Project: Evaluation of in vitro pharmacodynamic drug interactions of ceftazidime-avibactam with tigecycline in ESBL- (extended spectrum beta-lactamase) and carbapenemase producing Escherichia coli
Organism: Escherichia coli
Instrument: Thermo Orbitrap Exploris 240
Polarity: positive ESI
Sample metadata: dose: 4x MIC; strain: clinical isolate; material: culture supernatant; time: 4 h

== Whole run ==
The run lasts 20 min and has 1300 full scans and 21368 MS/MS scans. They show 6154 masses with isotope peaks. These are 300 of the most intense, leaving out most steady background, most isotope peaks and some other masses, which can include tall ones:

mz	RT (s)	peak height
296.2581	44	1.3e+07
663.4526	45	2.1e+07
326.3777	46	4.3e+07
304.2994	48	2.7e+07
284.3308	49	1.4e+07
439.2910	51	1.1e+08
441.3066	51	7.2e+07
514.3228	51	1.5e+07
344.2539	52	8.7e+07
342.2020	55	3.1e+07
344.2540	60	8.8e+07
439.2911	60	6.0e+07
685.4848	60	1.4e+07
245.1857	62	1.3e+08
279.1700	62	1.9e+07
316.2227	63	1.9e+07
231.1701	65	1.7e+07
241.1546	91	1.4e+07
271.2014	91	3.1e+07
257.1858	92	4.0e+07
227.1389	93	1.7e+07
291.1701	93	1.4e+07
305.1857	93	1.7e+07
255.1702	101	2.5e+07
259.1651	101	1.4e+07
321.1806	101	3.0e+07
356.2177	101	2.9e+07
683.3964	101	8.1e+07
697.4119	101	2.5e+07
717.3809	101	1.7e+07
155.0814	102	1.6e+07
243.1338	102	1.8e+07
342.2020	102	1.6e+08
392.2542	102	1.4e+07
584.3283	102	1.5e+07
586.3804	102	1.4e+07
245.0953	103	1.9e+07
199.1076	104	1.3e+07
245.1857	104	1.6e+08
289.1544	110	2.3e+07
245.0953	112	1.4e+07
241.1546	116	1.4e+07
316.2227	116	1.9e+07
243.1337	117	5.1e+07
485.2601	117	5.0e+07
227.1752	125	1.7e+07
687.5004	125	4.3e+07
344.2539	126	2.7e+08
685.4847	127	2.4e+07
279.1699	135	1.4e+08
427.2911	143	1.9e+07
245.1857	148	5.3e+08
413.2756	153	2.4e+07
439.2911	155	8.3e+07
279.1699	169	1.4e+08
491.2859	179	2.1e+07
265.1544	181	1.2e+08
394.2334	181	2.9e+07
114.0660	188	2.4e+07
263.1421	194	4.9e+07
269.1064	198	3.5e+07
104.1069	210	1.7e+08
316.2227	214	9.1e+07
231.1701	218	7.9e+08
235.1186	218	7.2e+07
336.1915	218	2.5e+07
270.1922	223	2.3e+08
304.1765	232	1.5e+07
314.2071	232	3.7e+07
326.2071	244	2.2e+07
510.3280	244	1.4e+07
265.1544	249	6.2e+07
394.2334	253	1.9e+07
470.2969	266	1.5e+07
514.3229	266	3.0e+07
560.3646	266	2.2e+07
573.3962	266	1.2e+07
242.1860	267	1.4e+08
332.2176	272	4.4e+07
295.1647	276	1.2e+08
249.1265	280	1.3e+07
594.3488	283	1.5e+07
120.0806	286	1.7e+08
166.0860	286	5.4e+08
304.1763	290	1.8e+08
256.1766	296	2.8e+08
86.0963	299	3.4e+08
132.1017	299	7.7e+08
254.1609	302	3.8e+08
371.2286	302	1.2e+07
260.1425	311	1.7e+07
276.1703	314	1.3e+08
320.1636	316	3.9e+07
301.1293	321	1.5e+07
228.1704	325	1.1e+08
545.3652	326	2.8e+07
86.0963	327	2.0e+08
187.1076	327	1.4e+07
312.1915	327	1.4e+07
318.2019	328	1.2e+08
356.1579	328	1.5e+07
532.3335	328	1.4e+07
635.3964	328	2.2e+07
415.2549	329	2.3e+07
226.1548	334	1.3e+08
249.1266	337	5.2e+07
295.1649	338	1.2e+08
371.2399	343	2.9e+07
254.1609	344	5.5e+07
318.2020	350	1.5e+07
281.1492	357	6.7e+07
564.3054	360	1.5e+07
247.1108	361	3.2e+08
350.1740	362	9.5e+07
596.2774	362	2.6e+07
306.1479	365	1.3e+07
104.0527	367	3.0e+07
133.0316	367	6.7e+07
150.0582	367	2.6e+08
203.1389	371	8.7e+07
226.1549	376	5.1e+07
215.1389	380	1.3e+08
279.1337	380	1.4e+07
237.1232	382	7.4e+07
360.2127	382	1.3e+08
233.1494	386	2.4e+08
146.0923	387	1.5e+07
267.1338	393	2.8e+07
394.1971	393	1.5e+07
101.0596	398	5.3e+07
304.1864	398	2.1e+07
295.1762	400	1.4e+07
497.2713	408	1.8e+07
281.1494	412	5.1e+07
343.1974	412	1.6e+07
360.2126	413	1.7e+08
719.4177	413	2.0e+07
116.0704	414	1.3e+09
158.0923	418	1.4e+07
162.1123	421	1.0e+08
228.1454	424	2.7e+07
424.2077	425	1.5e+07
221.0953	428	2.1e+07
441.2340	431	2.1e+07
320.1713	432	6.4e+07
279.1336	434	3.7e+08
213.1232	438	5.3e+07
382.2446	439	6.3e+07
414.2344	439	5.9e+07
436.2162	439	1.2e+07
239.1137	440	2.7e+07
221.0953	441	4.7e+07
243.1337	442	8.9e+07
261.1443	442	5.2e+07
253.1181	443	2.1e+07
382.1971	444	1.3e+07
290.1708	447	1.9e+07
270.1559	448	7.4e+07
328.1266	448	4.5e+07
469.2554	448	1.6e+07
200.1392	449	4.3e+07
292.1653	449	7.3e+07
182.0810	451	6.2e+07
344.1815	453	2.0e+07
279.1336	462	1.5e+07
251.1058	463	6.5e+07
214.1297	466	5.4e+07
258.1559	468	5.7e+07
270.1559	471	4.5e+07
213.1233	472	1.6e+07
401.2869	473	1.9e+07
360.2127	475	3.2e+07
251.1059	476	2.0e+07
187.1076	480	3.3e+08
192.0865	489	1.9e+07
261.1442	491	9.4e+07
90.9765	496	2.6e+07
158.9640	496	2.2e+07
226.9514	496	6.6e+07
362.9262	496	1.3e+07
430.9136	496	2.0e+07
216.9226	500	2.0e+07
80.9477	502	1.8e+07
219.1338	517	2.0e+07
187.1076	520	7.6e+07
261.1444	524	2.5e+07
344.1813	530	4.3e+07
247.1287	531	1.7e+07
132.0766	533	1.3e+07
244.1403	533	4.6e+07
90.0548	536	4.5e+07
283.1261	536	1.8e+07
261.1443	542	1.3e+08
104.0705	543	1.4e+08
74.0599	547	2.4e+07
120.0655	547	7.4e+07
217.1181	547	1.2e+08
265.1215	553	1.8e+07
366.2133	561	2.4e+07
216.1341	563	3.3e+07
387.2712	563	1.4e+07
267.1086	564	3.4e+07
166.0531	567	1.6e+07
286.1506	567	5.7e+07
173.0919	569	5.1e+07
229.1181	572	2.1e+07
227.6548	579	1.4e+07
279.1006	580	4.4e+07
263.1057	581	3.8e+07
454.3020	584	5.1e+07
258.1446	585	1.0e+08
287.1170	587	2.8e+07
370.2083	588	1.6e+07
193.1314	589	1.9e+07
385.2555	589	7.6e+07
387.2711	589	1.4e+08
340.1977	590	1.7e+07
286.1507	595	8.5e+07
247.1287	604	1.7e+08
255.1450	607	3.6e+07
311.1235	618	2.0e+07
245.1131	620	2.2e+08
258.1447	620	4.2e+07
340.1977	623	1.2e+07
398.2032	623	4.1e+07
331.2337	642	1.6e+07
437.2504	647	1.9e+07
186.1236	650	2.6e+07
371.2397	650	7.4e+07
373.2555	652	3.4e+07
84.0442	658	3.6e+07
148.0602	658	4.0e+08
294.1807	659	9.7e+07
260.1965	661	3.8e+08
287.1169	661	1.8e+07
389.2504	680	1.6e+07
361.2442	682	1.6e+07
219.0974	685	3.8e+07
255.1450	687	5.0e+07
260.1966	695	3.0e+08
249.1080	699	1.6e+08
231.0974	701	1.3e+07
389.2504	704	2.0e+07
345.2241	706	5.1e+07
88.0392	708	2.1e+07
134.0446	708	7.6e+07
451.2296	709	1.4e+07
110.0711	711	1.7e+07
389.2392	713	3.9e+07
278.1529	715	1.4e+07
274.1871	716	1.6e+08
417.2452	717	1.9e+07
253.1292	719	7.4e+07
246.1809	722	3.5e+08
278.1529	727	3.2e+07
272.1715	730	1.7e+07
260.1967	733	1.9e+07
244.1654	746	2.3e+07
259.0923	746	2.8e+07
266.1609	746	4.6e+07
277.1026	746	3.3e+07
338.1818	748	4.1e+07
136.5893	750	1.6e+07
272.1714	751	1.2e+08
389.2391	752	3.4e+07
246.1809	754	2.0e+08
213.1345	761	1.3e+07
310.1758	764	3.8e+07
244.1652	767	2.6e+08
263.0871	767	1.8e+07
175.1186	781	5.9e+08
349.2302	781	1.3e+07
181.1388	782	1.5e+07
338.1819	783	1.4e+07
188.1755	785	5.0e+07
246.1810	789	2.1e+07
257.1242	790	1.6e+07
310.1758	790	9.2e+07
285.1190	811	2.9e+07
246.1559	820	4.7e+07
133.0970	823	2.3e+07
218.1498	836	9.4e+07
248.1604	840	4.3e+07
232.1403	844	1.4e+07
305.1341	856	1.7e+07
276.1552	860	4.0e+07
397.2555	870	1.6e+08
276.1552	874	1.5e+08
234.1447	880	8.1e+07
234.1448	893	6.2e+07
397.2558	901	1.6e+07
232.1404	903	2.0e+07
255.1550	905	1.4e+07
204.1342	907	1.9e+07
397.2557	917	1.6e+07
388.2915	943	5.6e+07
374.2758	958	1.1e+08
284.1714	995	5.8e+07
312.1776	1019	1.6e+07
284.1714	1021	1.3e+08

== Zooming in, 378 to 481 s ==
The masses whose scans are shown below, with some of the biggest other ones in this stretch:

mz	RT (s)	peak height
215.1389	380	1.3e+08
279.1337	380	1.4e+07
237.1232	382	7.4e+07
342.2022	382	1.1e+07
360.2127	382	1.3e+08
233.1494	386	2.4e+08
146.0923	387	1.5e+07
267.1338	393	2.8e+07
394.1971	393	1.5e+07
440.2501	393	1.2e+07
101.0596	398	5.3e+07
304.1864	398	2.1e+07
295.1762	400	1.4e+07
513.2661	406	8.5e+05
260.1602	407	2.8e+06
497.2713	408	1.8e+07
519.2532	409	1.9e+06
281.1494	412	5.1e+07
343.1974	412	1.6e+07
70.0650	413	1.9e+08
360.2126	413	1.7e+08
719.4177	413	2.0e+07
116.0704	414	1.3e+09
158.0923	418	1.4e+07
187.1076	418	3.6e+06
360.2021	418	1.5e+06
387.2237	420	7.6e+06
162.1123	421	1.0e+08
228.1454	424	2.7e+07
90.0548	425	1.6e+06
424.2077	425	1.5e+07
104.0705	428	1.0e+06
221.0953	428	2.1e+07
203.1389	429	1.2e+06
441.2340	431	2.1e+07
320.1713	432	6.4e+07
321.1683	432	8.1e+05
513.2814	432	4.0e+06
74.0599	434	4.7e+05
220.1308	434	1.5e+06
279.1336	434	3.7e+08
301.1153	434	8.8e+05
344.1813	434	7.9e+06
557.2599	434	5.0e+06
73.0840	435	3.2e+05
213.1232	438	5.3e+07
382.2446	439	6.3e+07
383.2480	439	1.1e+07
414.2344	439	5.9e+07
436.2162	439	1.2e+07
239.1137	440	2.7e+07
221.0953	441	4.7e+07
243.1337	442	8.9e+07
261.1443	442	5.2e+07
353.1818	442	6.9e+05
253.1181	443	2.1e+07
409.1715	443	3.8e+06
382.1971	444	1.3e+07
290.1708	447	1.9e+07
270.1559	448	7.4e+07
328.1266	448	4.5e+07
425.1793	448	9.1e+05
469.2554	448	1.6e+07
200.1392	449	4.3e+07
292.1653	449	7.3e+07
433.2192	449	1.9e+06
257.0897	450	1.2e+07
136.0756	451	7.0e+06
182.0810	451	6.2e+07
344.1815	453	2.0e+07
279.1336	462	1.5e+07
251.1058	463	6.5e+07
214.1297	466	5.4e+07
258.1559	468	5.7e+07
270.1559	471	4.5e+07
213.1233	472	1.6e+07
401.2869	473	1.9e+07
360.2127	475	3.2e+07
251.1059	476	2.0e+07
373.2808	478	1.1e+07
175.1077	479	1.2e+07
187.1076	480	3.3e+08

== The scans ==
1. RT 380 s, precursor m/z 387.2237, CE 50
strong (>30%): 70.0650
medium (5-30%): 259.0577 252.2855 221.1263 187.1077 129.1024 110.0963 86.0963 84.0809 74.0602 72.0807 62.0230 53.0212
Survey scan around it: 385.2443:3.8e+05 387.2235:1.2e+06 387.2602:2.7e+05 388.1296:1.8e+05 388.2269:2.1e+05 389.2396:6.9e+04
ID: Ion C17H31N4O6+, likely [M+H]+ of C17H30N4O6; structure open.
Chance of each structure for C17H30N4O6 [M+H]+:
- CC(NC(=O)C1CCCN1C(=O)C(NC(=O)C(N)C(C)O)C(C)C)C(=O)O (in silico) 0.17
- something else 0.83
Assigned peaks:
- 62.0230: CH4NO2+
- 70.0650: C4H8N+
- 72.0807: C4H10N+
- 74.0602: C3H8NO+
- 84.0809: C5H10N+
- 86.0963: C5H12N+
- 110.0963: C7H12N+
- 129.1024: C6H13N2O+
- 187.1077: C8H15N2O3+

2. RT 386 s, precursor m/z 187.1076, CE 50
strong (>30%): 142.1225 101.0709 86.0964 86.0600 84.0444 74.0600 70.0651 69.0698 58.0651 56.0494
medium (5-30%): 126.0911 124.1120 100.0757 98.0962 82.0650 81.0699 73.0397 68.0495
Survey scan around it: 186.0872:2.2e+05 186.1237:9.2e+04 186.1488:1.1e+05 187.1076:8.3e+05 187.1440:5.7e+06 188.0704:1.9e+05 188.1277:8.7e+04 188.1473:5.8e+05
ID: Composition C8H15N2O3+; not identified further.
Assigned peaks:
- 56.0494: C3H6N+
- 58.0651: C3H8N+
- 68.0495: C4H6N+
- 69.0698: C5H9+
- 70.0651: C4H8N+
- 73.0397: C2H5N2O+
- 74.0600: C3H8NO+
- 81.0699: C6H9+
- 82.0650: C5H8N+
- 84.0444: C4H6NO+
- 86.0600: C4H8NO+
- 86.0964: C5H12N+
- 98.0962: C6H12N+ (C2H3NO3 lost)
- 100.0757: C5H10NO+ (C3H5NO2 lost)
- 101.0709: C4H9N2O+ (C4H6O2 lost)
- 126.0911: C7H12NO+ (CH3NO2 lost)

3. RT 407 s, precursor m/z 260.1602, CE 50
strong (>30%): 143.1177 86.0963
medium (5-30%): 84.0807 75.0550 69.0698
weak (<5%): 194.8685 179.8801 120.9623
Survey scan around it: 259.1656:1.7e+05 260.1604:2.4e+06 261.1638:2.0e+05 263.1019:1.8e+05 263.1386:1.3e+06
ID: Ion C11H22N3O4+, likely [M+H]+ of C11H21N3O4; structure open.
Chance of each structure for C11H21N3O4 [M+H]+:
- Gly-Ile-Ala, CCC(C)C(NC(=O)CN)C(=O)NC(C)C(=O)O 0.22
- Gly-Leu-Ala, CC(C)CC(NC(=O)CN)C(=O)NC(C)C(=O)O 0.06
- Gly-Ala-Ile, CCC(C)C(NC(=O)C(C)NC(=O)CN)C(=O)O 0.05
- something else 0.67
Assigned peaks:
- 69.0698: C5H9+
- 75.0550: C2H7N2O+
- 84.0807: C5H10N+
- 86.0963: C5H12N+
- 143.1177: C7H15N2O+

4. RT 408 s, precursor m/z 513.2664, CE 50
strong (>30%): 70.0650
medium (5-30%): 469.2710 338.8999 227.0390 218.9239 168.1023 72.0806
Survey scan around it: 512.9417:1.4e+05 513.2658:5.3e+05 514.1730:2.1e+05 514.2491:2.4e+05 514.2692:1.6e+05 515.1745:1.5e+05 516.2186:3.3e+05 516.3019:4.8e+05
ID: Fragments with one fitting formula: 168.1023 C9H14NO2+, 72.0806 C4H10N+, 70.0650 C4H8N+. No formula scored well. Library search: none.

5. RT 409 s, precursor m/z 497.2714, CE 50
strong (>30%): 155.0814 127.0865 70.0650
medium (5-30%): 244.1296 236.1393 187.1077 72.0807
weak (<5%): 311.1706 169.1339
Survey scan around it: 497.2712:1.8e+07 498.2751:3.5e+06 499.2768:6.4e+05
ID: Tentatively CC(NC(=O)C1CCCN1C(=O)CNC(=O)C(NC(=O)C1CCCN1C(=O)CN)C(C)C)C(=O)O or a related isomer (C22H36N6O7, [M+H]+). Class: Polypeptides.
Assigned peaks:
- 70.0650: C4H8N+
- 72.0807: C4H10N+
- 127.0865: C6H11N2O+
- 155.0814: C7H11N2O2+
- 187.1077: C8H15N2O3+
- 236.1393: C12H18N3O2+
- 244.1296: C10H18N3O4+

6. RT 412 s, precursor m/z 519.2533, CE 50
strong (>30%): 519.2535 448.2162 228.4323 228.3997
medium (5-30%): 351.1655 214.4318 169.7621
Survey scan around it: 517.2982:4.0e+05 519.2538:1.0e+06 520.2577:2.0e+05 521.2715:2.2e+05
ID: Comes out with scan 5, and together they fit one molecule, C22H36N6O7, as [M+H]+ there and [M+Na]+ here. That would make the ion C22H36N6NaO7+.

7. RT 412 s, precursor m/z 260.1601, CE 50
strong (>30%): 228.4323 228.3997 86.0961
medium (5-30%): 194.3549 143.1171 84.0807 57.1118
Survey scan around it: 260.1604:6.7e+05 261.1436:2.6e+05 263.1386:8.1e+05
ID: Ion C11H22N3O4+, likely [M+H]+ of C11H21N3O4; structure open. Much of the strong signal is not assigned to this ion.

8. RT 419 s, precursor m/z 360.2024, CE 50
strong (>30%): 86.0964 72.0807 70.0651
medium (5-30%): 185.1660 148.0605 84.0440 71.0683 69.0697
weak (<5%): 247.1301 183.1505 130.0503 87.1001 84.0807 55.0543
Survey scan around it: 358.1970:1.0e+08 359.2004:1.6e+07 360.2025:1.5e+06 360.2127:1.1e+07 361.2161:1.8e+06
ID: Fragments with one fitting formula: 148.0605 C5H10NO4+, 86.0964 C5H12N+, 84.0440 C4H6NO+, 72.0807 C4H10N+, 70.0651 C4H8N+, 69.0697 C5H9+. Formula candidates: C17H30NO7+ 0.33. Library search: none. The spectrum may be mixed.

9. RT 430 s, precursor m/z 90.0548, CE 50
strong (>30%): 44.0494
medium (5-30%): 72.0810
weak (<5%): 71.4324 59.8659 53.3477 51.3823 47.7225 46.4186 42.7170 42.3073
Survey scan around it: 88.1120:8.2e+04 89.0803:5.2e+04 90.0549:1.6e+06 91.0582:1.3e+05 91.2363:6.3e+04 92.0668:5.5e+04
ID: Tentatively Alanine, CC(N)C(=O)O (C3H7NO2, [M+H]+).
Chance of each structure for C3H7NO2 [M+H]+:
- Alanine, CC(N)C(=O)O 0.51
- Sarcosine, CNCC(=O)O 0.13
- something else 0.36
Assigned peaks:
- 44.0494: C2H6N+ (CH2O2 lost)

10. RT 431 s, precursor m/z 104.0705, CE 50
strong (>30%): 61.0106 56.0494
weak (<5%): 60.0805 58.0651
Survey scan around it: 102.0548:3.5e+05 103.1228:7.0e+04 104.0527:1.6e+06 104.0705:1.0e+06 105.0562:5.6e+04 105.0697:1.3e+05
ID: Ion C4H10NO2+, likely [M+H]+ of C4H9NO2; structure open. Much of the strong signal is not assigned to this ion. The spectrum may be mixed.

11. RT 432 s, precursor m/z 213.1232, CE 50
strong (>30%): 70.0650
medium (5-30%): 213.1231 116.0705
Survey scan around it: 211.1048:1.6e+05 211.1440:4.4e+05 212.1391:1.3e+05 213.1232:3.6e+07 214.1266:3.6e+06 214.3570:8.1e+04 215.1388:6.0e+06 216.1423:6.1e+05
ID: Tentatively Pro-Pro, O=C(O)C1CCCN1C(=O)C1CCCN1 or a related isomer (C10H16N2O3, [M+H]+).
Assigned peaks:
- 70.0650: C4H8N+
- 116.0705: C5H10NO2+ (C5H7NO lost)
- 213.1231: precursor

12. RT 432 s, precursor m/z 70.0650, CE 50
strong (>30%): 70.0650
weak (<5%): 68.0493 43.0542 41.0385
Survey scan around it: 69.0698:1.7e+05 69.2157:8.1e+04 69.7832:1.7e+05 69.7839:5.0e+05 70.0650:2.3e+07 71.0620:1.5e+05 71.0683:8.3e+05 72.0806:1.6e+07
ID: Composition C4H8N+; not identified further.
Assigned peaks:
- 41.0385: C3H5+ (CH3N lost)
- 43.0542: C3H7+ (HCN lost)
- 70.0650: precursor

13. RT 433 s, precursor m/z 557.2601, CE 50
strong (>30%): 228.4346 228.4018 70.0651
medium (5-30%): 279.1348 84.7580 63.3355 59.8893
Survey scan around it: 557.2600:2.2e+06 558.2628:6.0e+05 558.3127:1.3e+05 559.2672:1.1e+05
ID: Tentative composition C28H37N4O8+. This scan alone may not settle the call. Much of the strong signal is not assigned to this ion.

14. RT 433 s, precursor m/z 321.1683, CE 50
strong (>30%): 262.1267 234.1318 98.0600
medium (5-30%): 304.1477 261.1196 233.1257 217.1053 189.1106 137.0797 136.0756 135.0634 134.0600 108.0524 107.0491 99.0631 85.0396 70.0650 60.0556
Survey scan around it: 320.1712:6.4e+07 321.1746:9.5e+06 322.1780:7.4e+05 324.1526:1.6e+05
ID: Likely magnesium adduct ion: MgC12H29N2O4S+. The spectrum may be mixed.

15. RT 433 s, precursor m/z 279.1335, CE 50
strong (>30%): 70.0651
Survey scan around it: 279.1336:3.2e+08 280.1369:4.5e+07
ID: Ion C14H19N2O4+, likely [M+H]+ of C14H18N2O4; structure open. This scan alone may not settle the call.
Chance of each structure for C14H18N2O4 [M+H]+:
- prolyltyrosine, O=C(O)C(Cc1ccc(O)cc1)NC(=O)C1CCCN1 0.41
- something else 0.59
Assigned peaks:
- 70.0651: C4H8N+

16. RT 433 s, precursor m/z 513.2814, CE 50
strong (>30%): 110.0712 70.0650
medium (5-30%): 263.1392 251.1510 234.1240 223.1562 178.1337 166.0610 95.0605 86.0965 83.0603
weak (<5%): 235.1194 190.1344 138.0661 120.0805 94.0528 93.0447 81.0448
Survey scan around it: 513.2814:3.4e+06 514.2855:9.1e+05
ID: Tentatively Angiotensin I/II (5-8), CCC(C)C(N)C(=O)NC(Cc1cnc[nH]1)C(=O)N1CCCC1C(=O)NC(Cc1ccccc1)C(=O)O or a related isomer (C26H36N6O5, [M+H]+).
Assigned peaks:
- 70.0650: C4H8N+
- 83.0603: C4H7N2+
- 86.0965: C5H12N+
- 93.0447: C5H5N2+
- 95.0605: C5H7N2+
- 110.0712: C5H8N3+
- 166.0610: C7H8N3O2+
- 178.1337: C10H16N3+
- 190.1344: C11H16N3+
- 234.1240: C12H16N3O2+
- 251.1510: C12H19N4O2+
- 263.1392: C14H19N2O3+

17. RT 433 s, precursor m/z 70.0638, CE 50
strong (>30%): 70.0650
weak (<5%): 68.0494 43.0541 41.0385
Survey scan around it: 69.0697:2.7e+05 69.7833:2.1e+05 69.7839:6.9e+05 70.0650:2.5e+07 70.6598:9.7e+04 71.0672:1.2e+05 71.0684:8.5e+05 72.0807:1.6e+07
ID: Tentative composition C4H8N+.
Assigned peaks:
- 41.0385: C3H5+ (CH3N lost)
- 43.0541: C3H7+ (HCN lost)
- 70.0650: precursor

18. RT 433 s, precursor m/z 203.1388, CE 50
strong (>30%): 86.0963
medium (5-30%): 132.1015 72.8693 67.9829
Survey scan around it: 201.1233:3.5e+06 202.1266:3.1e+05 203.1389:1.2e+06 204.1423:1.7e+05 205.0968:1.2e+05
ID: Ion C9H19N2O3+, likely [M+H]+ of C9H18N2O3; structure open. Class: Carboxylic acids and derivatives.
Chance of each structure for C9H18N2O3 [M+H]+:
- Ala-Leu, CC(C)CC(NC(=O)C(C)N)C(=O)O 0.46
- Leu-ala, CC(C)CC(N)C(=O)NC(C)C(=O)O 0.09
- H-Beta-Ala-Leu-OH, CC(C)CC(NC(=O)CCN)C(=O)O 0.05
- something else 0.40
Assigned peaks:
- 86.0963: C5H12N+
- 132.1015: C6H14NO2+ (C3H5NO lost)

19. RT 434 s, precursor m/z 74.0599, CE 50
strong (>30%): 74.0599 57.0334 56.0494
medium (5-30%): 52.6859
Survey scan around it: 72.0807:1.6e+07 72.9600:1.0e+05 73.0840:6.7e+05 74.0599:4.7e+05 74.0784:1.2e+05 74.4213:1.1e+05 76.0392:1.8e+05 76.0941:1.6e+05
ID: Ion C3H8NO+, likely [M+H]+ of C3H7NO; structure open.
Chance of each structure for C3H7NO [M+H]+:
- Aminoacetone, CC(=O)CN 0.39
- Propanamide, CCC(N)=O 0.09
- 2-aminoprop-2-en-1-ol, C=C(N)CO 0.03
- something else 0.49
Assigned peaks:
- 56.0494: C3H6N+ (H2O lost)
- 57.0334: C3H5O+ (NH3 lost)
- 74.0599: precursor

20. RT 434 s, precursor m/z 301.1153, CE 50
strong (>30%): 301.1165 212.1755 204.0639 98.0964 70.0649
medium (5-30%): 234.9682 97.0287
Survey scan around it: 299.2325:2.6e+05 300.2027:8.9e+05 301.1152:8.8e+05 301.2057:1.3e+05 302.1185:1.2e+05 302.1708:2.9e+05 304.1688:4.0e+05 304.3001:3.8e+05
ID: Elutes with scan 15, and the two masses fit one molecule, C14H18N2O4, as [M+H]+ there and [M+Na]+ here. So this ion is probably C14H18N2NaO4+.
Chance of each structure for C14H18N2O4 [M+Na]+:
- prolyltyrosine, O=C(O)C(Cc1ccc(O)cc1)NC(=O)C1CCCN1 0.10
- something else 0.90
Assigned peaks:
- 70.0649: C4H8N+
- 97.0287: C5H5O2+
- 98.0964: C6H12N+
- 204.0639: C9H11NNaO3+ (C5H7NO lost)
- 301.1165: precursor

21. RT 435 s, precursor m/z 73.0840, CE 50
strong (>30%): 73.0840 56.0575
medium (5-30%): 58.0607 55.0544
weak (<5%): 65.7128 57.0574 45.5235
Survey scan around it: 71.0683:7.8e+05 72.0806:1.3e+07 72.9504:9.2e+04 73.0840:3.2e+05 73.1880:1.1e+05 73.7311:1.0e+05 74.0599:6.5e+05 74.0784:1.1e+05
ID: Composition C4H10N+; not identified further. What was isolated is the M+1 isotope of that ion.

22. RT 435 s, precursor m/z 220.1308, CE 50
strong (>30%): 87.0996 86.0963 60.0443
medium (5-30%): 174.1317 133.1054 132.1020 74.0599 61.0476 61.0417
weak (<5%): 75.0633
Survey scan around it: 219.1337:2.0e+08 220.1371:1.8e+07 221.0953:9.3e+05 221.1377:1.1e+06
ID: Fragments with one fitting formula: 132.1020 C6H14NO2+, 86.0963 C5H12N+, 74.0599 C3H8NO+, 60.0443 C2H6NO+. No formula scored well. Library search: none. The spectrum may be mixed.

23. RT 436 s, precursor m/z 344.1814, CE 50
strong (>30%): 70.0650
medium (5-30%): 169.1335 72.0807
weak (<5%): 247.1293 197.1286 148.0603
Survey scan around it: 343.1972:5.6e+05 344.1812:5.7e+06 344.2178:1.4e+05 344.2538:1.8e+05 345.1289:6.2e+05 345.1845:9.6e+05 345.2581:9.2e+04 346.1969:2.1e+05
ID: Likely Pro-Val-Glu, CC(C)C(NC(=O)C1CCCN1)C(=O)NC(CCC(=O)O)C(=O)O or a close isomer (C15H25N3O6, [M+H]+).
Assigned peaks:
- 70.0650: C4H8N+
- 72.0807: C4H10N+
- 169.1335: C9H17N2O+

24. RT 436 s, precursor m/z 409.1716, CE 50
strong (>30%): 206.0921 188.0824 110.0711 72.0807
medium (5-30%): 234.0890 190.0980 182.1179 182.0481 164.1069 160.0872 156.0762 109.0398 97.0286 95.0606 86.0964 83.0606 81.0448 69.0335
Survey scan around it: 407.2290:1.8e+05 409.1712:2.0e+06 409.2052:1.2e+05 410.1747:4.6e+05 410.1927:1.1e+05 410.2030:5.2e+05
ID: Mass differences fit C8H13NO5 to 206.0921. Fragments with one fitting formula: 164.1069 C10H14NO+, 160.0872 C9H10N3+, 110.0711 C5H8N3+, 109.0398 C5H5N2O+, 97.0286 C5H5O2+, 95.0606 C5H7N2+, 86.0964 C5H12N+, 83.0606 C4H7N2+, 81.0448 C4H5N2+, 72.0807 C4H10N+, 69.0335 C4H5O+. No formula scored well. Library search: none.

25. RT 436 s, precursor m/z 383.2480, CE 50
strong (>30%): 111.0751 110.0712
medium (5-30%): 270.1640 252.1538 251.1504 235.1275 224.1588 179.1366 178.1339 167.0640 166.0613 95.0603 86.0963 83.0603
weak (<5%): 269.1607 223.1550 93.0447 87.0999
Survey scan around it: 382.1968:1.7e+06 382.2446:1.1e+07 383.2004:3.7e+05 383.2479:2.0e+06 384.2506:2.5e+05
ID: Tentatively CCC(C)C(N)C(=O)NC(Cc1cnc[nH]1)C(=O)NC(CC(C)C)C(=O)O or a related isomer (C18H31N5O4, [M+H]+). What was isolated is the M+1 isotope of that ion.

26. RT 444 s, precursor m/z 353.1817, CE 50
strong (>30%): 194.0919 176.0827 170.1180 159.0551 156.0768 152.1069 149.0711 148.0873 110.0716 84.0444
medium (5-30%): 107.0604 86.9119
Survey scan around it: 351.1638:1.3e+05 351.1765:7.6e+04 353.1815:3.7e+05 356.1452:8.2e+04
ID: Ion C16H25N4O5+, likely [M+H]+ of C16H24N4O5; structure open. This scan alone may not settle the call.
Assigned peaks:
- 84.0444: C4H6NO+
- 107.0604: C6H7N2+
- 110.0716: C5H8N3+
- 148.0873: C8H10N3+
- 149.0711: C8H9N2O+
- 152.1069: C9H14NO+
- 156.0768: C6H10N3O2+
- 159.0551: C9H7N2O+
- 170.1180: C9H16NO2+
- 194.0919: C9H12N3O2+

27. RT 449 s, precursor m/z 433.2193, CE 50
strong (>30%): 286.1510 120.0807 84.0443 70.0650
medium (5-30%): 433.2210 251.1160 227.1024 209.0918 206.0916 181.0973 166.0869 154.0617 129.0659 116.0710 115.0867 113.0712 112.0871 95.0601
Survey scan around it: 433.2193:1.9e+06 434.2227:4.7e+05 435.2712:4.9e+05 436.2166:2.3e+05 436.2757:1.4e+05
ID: Ion C20H29N6O5+, likely [M+H]+ of C20H28N6O5; structure open.
Chance of each structure for C20H28N6O5 [M+H]+:
- N=C(N)NCCCC(NC(=O)C1CCC(=O)N1)C(=O)NC(Cc1ccccc1)C(=O)O (in silico) 0.13
- something else 0.87
Assigned peaks:
- 70.0650: C4H8N+
- 84.0443: C4H6NO+
- 95.0601: C5H7N2+
- 112.0871: C5H10N3+
- 113.0712: C5H9N2O+
- 115.0867: C5H11N2O+
- 116.0710: C5H10NO2+
- 120.0807: C8H10N+
- 129.0659: C5H9N2O2+
- 154.0617: C6H8N3O2+
- 166.0869: C9H12NO2+
- 181.0973: C9H13N2O2+
- 206.0916: C10H12N3O2+
- 209.0918: C10H13N2O3+
- 227.1024: C10H15N2O4+
- 286.1510: C11H20N5O4+
- 433.2210: precursor

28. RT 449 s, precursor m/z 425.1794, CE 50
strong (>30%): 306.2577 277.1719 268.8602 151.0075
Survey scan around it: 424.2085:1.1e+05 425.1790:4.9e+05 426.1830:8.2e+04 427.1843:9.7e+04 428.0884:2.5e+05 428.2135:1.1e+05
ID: Tentative composition C17H30KN4O6+. This ion alone may not settle the call. Much of the strong signal is not assigned to this ion.

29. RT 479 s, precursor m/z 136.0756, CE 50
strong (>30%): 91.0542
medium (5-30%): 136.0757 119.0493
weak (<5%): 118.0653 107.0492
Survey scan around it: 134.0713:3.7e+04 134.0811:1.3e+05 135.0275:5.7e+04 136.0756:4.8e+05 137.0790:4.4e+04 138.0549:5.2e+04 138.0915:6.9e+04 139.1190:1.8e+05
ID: Composition C8H10NO+; not identified further. Possibly formed in the source.
Assigned peaks:
- 91.0542: C7H7+ (CH3NO lost)
- 107.0492: C7H7O+ (CH3N lost)
- 119.0493: C8H7O+ (NH3 lost)
- 136.0757: precursor

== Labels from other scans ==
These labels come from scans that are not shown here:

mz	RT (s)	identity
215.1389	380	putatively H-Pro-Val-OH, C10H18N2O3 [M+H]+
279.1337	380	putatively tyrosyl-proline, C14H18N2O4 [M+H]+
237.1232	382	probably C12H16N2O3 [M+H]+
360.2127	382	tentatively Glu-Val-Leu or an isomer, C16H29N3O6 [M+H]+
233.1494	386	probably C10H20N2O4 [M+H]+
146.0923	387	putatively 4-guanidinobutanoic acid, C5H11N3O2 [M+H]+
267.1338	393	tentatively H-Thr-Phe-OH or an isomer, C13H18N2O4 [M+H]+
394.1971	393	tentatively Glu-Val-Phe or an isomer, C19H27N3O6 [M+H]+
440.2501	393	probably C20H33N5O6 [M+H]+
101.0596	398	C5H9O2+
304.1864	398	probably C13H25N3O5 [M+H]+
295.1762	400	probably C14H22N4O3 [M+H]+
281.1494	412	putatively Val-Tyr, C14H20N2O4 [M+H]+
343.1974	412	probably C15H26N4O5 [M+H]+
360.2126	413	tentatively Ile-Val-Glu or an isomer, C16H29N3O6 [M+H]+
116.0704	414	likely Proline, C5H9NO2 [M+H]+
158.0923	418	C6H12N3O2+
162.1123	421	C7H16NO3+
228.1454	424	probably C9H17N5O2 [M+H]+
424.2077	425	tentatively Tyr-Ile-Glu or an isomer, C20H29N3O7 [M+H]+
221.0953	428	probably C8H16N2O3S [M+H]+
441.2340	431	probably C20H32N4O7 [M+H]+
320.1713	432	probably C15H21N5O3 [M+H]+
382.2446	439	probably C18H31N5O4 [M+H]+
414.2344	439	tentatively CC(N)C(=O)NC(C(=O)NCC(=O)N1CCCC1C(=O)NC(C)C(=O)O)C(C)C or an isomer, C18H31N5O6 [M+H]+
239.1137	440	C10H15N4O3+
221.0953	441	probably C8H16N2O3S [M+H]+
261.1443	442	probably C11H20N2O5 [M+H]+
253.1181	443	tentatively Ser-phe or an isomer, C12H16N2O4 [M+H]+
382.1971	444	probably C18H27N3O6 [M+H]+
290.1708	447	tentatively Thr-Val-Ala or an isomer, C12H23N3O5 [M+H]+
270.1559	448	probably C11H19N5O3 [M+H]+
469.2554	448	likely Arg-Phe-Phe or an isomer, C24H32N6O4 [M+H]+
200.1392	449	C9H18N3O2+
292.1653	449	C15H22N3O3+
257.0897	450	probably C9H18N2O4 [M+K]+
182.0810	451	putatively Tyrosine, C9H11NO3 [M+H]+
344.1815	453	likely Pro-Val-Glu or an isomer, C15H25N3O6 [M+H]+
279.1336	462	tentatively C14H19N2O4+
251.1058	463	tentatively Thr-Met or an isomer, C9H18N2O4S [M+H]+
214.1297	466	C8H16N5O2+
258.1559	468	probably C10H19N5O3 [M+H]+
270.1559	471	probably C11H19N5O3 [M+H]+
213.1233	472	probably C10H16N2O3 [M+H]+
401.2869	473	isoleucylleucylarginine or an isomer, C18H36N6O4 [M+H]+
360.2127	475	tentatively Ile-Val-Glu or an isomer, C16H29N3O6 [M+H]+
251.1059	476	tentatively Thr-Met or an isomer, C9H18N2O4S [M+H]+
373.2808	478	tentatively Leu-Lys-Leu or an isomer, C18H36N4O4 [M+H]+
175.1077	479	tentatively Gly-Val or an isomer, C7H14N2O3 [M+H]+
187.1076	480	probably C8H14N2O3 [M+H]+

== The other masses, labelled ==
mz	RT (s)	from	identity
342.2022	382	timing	probably [M+H-H2O]+ of the molecule that gives 360.2127 (tentatively Glu-Val-Leu or an isomer)
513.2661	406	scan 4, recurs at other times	no label (perhaps background, or a peak's tail)
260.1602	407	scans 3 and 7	probably C11H21N3O4 [M+H]+
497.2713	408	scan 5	tentatively CC(NC(=O)C1CCCN1C(=O)CNC(=O)C(NC(=O)C1CCCN1C(=O)CN)C(C)C)C(=O)O or an isomer, C22H36N6O7 [M+H]+
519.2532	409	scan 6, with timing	probably [M+Na]+ of the molecule that gives 497.2713 (C22H36N6O7)
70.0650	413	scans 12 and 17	C4H8N+
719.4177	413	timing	probably [2M+H]+ of the molecule that gives 360.2126 (tentatively Ile-Val-Glu or an isomer)
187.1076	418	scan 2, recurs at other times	C8H15N2O3+ (perhaps background, or a peak's tail)
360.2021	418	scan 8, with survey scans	probably an isotope peak of 358.1970
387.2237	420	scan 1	probably C17H30N4O6 [M+H]+
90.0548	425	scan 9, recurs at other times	tentatively Alanine, C3H7NO2 [M+H]+ (perhaps background, or a peak's tail)
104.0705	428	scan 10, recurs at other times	probably C4H9NO2 [M+H]+ (the spectrum may be mixed) (perhaps background, or a peak's tail)
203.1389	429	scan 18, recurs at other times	probably C9H18N2O3 [M+H]+ (perhaps background, or a peak's tail)
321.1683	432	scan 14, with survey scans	probably an isotope peak of 320.1713
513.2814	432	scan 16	tentatively Angiotensin I/II (5-8) or an isomer, C26H36N6O5 [M+H]+
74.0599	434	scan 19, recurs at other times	probably C3H7NO [M+H]+ (perhaps background, or a peak's tail)
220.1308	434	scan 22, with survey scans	probably an isotope peak of 219.1337
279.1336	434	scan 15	probably C14H18N2O4 [M+H]+
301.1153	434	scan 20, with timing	probably [M+Na]+ of the molecule that gives 279.1336 (C14H18N2O4)
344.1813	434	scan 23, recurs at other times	likely Pro-Val-Glu or an isomer, C15H25N3O6 [M+H]+ (perhaps background, or a peak's tail)
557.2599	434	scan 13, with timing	probably [2M+H]+ of the molecule that gives 279.1336 (C14H18N2O4)
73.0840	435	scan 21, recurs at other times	perhaps an isotope peak of C4H10N+ (perhaps background, or a peak's tail)
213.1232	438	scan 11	tentatively Pro-Pro or an isomer, C10H16N2O3 [M+H]+
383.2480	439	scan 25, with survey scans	probably an isotope peak of 382.2446
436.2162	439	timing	probably [M+Na]+ of the molecule that gives 414.2344 (C18H31N5O6)
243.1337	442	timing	probably [M+H-H2O]+ of the molecule that gives 261.1443 (C11H20N2O5)
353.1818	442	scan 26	probably C16H24N4O5 [M+H]+
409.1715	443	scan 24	no label
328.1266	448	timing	probably [M+K]+ of the molecule that gives 290.1708 (tentatively Thr-Val-Ala or an isomer)
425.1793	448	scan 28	tentatively C17H30KN4O6+ (the spectrum may be mixed)
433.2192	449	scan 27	probably C20H28N6O5 [M+H]+
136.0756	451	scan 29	C8H10NO+

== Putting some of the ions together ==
- At 382 s, 2 masses probably come from one molecule, tentatively Glu-Val-Leu or an isomer (C16H29N3O6): 360.2127 [M+H]+ and 342.2022 [M+H-H2O]+.
- At 408 s, 2 masses probably come from one molecule, tentatively CC(NC(=O)C1CCCN1C(=O)CNC(=O)C(NC(=O)C1CCCN1C(=O)CN)C(C)C)C(=O)O or an isomer (C22H36N6O7): 497.2713 [M+H]+ and 519.2532 [M+Na]+.
- At 413 s, 2 masses probably come from one molecule, tentatively Ile-Val-Glu or an isomer (C16H29N3O6): 360.2126 [M+H]+ and 719.4177 [2M+H]+.
- At 434 s, 3 masses probably come from one molecule, C14H18N2O4: 279.1336 [M+H]+, 301.1153 [M+Na]+ and 557.2599 [2M+H]+.
- At 439 s, 2 masses probably come from one molecule, tentatively CC(N)C(=O)NC(C(=O)NCC(=O)N1CCCC1C(=O)NC(C)C(=O)O)C(C)C or an isomer (C18H31N5O6): 414.2344 [M+H]+ and 436.2162 [M+Na]+.
- At 442 s, 2 masses probably come from one molecule, C11H20N2O5: 261.1443 [M+H]+ and 243.1337 [M+H-H2O]+.
- At 447 s, 2 masses probably come from one molecule, tentatively Thr-Val-Ala or an isomer (C12H23N3O5): 290.1708 [M+H]+ and 328.1266 [M+K]+.